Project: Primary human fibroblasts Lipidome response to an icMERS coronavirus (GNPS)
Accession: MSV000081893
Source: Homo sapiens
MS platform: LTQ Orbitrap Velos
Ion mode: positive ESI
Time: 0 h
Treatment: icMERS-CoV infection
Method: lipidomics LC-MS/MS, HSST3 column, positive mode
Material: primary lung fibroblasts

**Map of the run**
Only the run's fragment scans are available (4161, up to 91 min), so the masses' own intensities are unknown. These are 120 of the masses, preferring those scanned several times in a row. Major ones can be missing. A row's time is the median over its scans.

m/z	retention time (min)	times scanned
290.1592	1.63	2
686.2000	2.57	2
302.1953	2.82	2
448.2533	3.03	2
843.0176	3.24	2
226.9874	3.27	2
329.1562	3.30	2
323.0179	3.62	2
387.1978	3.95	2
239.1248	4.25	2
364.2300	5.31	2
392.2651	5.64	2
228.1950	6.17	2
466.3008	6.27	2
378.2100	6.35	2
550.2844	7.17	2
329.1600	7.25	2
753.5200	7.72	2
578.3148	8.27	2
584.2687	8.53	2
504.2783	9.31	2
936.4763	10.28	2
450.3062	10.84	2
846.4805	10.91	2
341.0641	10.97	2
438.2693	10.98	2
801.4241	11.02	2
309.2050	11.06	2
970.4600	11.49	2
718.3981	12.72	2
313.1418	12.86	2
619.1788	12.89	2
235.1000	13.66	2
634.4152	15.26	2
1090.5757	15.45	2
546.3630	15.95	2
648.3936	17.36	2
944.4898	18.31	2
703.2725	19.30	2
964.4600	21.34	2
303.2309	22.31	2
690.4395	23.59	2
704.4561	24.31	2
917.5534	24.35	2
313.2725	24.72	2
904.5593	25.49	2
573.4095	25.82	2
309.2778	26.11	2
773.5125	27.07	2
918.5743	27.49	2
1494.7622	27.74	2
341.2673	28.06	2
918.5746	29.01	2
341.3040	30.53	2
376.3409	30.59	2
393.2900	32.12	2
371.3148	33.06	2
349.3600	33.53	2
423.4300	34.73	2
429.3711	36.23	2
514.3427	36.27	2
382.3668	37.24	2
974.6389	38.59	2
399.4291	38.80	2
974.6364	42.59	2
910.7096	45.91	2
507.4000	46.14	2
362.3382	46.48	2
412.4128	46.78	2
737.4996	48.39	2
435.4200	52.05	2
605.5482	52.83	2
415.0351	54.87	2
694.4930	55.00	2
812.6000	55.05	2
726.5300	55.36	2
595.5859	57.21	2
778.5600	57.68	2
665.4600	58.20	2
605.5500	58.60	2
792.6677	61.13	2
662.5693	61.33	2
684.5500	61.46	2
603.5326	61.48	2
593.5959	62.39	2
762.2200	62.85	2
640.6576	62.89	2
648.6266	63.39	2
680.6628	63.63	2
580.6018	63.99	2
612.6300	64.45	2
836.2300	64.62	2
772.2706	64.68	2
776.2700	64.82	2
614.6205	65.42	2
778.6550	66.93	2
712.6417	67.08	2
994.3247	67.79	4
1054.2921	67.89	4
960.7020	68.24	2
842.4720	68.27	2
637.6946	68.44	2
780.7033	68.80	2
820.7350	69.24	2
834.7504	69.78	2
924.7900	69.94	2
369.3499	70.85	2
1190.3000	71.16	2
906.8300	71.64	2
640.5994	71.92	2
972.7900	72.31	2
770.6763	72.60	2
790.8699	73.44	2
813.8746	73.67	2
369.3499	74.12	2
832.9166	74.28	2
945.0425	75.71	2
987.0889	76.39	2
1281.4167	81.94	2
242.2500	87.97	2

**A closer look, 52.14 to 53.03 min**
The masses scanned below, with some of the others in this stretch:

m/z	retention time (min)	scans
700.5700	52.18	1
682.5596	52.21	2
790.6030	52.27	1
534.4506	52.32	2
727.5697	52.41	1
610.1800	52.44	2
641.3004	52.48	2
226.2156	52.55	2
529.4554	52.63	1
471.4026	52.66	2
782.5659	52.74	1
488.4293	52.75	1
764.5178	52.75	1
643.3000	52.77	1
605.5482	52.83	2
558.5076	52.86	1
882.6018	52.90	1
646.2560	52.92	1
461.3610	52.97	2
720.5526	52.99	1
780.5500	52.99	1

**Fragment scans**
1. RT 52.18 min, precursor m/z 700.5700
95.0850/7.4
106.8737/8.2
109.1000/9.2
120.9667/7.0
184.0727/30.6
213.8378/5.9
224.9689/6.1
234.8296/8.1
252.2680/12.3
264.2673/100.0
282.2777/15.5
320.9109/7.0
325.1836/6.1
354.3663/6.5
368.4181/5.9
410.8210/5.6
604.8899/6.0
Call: [M+H]+ of HexCer 18:1;O2/16:0, C40H77NO8 (rule-based lipid annotation). Double-bond positions are not determined.
Peaks:
95.0850 = C7H11+
109.1000 = C8H13+
252.2680 = C17H34N+
264.2673 = C18H34N+
282.2777 = C18H36NO+
325.1836 = C14H29O8+

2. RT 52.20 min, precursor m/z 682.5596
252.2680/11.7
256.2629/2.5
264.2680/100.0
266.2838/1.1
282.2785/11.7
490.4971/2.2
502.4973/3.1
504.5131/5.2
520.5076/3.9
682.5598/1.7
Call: Tentatively the lipid HexCer 34:1;O2 (C40H77NO8, [M+H-H2O]+). Confidence 0.50.
Peaks:
252.2680 = C17H34N+
264.2680 = C18H34N+
282.2785 = C18H36NO+
504.5131 = C34H66NO+
682.5598 = precursor

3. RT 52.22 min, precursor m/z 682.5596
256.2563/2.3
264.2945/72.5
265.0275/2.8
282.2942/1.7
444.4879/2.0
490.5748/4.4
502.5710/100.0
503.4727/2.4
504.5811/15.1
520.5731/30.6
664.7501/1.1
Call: The ion is C40H76NO7+. A better scan would help confirm this. Much of the strong signal is not assigned to this ion.

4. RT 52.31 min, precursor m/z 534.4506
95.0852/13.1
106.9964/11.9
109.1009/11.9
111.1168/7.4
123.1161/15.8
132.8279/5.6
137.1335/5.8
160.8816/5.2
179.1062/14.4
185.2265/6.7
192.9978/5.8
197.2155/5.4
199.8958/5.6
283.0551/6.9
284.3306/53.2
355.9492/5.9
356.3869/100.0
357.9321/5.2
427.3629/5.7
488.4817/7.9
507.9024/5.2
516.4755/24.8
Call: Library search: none. Ranked ion formulas (unconfirmed): C33H60NO4+ 0.54. Under C33H60NO4+: fragment formulas: 356.3869 C23H50NO+, 284.3306 C19H42N+, 185.2265 C13H29+, 179.1062 C11H15O2+, 123.1161 C9H15+, 111.1168 C8H15+, 109.1009 C8H13+, 95.0852 C7H11+.

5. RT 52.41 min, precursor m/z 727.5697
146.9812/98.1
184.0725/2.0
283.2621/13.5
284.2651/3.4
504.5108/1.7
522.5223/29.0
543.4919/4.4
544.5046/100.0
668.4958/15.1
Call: Ion C39H81N2NaO6P+, likely [M+Na]+ of C39H81N2O6P; structure open. Confidence 0.92. Likely class: Sphingolipids.
Peaks:
146.9812 = C2H5NaO4P+
283.2621 = C18H35O2+
522.5223 = C34H68NO2+
668.4958 = C36H72NNaO6P+ (loss of C3H9N)

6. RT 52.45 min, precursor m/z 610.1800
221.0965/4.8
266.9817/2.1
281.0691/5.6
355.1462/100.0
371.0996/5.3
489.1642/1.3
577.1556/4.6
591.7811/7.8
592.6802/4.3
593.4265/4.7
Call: Reads as siloxane background ion. A better scan would help confirm this. Confidence 0.93.

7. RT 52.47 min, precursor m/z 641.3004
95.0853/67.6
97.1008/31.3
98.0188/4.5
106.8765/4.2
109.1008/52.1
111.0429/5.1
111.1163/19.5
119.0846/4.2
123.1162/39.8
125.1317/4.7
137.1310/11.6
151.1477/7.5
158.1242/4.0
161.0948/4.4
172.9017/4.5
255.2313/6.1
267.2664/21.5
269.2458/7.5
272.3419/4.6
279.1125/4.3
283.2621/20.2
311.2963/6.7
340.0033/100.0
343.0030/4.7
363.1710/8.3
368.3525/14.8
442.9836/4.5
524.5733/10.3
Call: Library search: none. No formula scored well. Small ions: 151.1477 C11H19+, 123.1162 C9H15+, 111.1163 C8H15+, 109.1008 C8H13+, 97.1008 C7H13+, 95.0853 C7H11+.

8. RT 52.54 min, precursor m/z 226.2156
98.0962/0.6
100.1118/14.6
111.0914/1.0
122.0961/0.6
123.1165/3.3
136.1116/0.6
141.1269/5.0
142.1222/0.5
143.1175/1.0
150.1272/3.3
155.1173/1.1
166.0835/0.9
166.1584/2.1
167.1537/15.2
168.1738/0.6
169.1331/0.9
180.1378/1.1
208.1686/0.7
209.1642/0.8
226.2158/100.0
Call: Ion formula probably C14H28NO+. The call may need more than this one scan. Confidence 0.84.
Peaks:
100.1118 = C6H14N+
122.0961 = C8H12N+
123.1165 = C9H15+
141.1269 = C9H17O+ (loss of C5H11N)
166.1584 = C11H20N+ (loss of C3H8O)
168.1738 = C11H22N+ (loss of C3H6O)
226.2158 = precursor

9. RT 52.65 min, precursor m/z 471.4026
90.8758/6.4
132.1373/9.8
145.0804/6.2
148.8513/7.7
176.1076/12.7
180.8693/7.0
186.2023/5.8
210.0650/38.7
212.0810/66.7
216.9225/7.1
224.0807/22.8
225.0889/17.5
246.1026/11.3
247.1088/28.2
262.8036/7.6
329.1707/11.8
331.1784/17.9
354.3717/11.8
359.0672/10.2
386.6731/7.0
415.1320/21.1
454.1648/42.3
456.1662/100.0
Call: Ion formula probably C28H55O5+. A better scan would help confirm this.

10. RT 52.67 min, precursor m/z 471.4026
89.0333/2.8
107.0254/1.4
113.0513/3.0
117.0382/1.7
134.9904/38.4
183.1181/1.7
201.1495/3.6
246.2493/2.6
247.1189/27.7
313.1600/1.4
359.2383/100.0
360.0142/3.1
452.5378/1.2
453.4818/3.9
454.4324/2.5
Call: Ion formula probably C28H55O5+. A better scan would help confirm this. Much of the strong signal is not assigned to this ion.

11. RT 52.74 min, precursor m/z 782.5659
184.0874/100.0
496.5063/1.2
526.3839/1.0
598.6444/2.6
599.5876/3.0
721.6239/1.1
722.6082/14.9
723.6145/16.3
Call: Likely the lipid PC 36:4 (C44H80NO8P, [M+H]+). Confidence 0.83.

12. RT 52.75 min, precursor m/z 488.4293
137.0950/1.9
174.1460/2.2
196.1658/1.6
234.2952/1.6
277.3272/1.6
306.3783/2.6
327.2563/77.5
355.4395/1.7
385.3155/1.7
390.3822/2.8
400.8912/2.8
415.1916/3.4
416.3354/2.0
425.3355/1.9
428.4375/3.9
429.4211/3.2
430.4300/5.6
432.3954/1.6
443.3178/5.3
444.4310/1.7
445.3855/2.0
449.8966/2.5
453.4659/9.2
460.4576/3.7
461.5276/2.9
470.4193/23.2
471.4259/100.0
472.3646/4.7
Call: Ion formula probably C28H58NO5+. Confidence 0.80.
Peaks:
470.4193 = C28H56NO4+ (loss of H2O)

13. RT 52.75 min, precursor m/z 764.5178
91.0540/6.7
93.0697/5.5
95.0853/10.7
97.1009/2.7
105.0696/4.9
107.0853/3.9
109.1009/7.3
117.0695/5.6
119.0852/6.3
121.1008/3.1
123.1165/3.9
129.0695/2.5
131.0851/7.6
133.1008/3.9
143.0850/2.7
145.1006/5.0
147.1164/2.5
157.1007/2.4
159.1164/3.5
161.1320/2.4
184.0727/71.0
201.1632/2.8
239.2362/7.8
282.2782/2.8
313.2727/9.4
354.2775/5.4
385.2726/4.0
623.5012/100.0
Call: The ion is C43H75NO8P+. Confidence 1.00. Likely class: Glycerophospholipids.
Peaks:
91.0540 = C7H7+
93.0697 = C7H9+
95.0853 = C7H11+
105.0696 = C8H9+
109.1009 = C8H13+
117.0695 = C9H9+
119.0852 = C9H11+
131.0851 = C10H11+
145.1006 = C11H13+
184.0727 = C5H15NO4P+
239.2362 = C16H31O+
313.2727 = C19H37O3+
623.5012 = C41H67O4+

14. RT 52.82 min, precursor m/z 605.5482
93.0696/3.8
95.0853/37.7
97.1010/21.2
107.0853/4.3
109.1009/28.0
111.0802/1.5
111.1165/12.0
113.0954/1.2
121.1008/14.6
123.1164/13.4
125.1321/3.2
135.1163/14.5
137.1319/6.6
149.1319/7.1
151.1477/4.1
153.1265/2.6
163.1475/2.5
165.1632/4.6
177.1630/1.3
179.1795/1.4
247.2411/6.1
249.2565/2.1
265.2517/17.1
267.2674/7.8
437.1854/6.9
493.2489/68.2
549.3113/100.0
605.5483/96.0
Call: Ion formula probably C39H73O4+.

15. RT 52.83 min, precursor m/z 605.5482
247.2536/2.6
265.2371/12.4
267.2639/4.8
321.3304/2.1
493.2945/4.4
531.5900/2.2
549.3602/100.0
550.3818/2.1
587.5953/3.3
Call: Ion formula probably C39H73O4+. A better scan would help confirm this. Much of the strong signal is not assigned to this ion.

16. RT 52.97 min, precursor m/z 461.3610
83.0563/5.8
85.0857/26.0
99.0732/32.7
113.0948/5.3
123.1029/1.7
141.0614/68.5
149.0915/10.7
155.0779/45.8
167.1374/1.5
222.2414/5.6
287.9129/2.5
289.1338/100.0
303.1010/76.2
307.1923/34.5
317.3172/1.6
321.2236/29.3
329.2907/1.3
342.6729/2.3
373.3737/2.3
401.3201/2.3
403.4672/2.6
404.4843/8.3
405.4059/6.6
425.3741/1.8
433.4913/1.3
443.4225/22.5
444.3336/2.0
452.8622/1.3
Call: The ion is C29H49O4+. A better scan would help confirm this. Much of the strong signal is not assigned to this ion.

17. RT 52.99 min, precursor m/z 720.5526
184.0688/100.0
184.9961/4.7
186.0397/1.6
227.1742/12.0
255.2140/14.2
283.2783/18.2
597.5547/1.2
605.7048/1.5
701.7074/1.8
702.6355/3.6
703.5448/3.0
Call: Ion formula probably C39H79NO8P+. A better scan would help confirm this.

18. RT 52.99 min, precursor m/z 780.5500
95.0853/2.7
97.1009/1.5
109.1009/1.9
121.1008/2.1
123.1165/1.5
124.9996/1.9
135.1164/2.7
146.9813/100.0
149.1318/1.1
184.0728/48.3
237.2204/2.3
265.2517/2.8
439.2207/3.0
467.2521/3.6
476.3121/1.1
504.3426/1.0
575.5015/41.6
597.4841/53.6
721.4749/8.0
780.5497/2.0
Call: Ion C42H80NNaO8P+, likely [M+Na]+ of C42H80NO8P; structure open. Confidence 0.95. Likely class: Glycerophospholipids.
Peaks:
146.9813 = C2H5NaO4P+
721.4749 = C39H71NaO8P+ (loss of C3H9N)
780.5497 = precursor

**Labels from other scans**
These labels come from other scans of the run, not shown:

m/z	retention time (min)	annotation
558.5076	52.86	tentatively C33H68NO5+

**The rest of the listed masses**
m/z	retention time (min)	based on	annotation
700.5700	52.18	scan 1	HexCer 18:1;O2/16:0, C40H77NO8 [M+H]+
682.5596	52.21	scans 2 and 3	tentatively HexCer 34:1;O2, C40H77NO8 [M+H-H2O]+
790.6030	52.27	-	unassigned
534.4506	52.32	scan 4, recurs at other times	unassigned (perhaps background, or a peak's tail)
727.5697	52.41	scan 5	probably C39H81N2O6P [M+Na]+
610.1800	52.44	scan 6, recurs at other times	probably a siloxane background ion (perhaps background, or a peak's tail)
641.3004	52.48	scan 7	unassigned
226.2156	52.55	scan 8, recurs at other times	tentatively C14H28NO+ (perhaps background, or a peak's tail)
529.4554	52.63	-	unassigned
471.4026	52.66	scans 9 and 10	tentatively C28H55O5+
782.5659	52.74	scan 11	likely PC 36:4, C44H80NO8P [M+H]+
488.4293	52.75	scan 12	tentatively C28H58NO5+
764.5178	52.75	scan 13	C43H75NO8P+
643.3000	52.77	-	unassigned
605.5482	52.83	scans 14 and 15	tentatively C39H73O4+
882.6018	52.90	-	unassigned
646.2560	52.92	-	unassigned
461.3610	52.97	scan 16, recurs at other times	probably C29H49O4+ (the spectrum may be mixed) (perhaps background, or a peak's tail)
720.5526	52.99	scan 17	tentatively C39H79NO8P+
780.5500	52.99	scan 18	probably C42H80NO8P [M+Na]+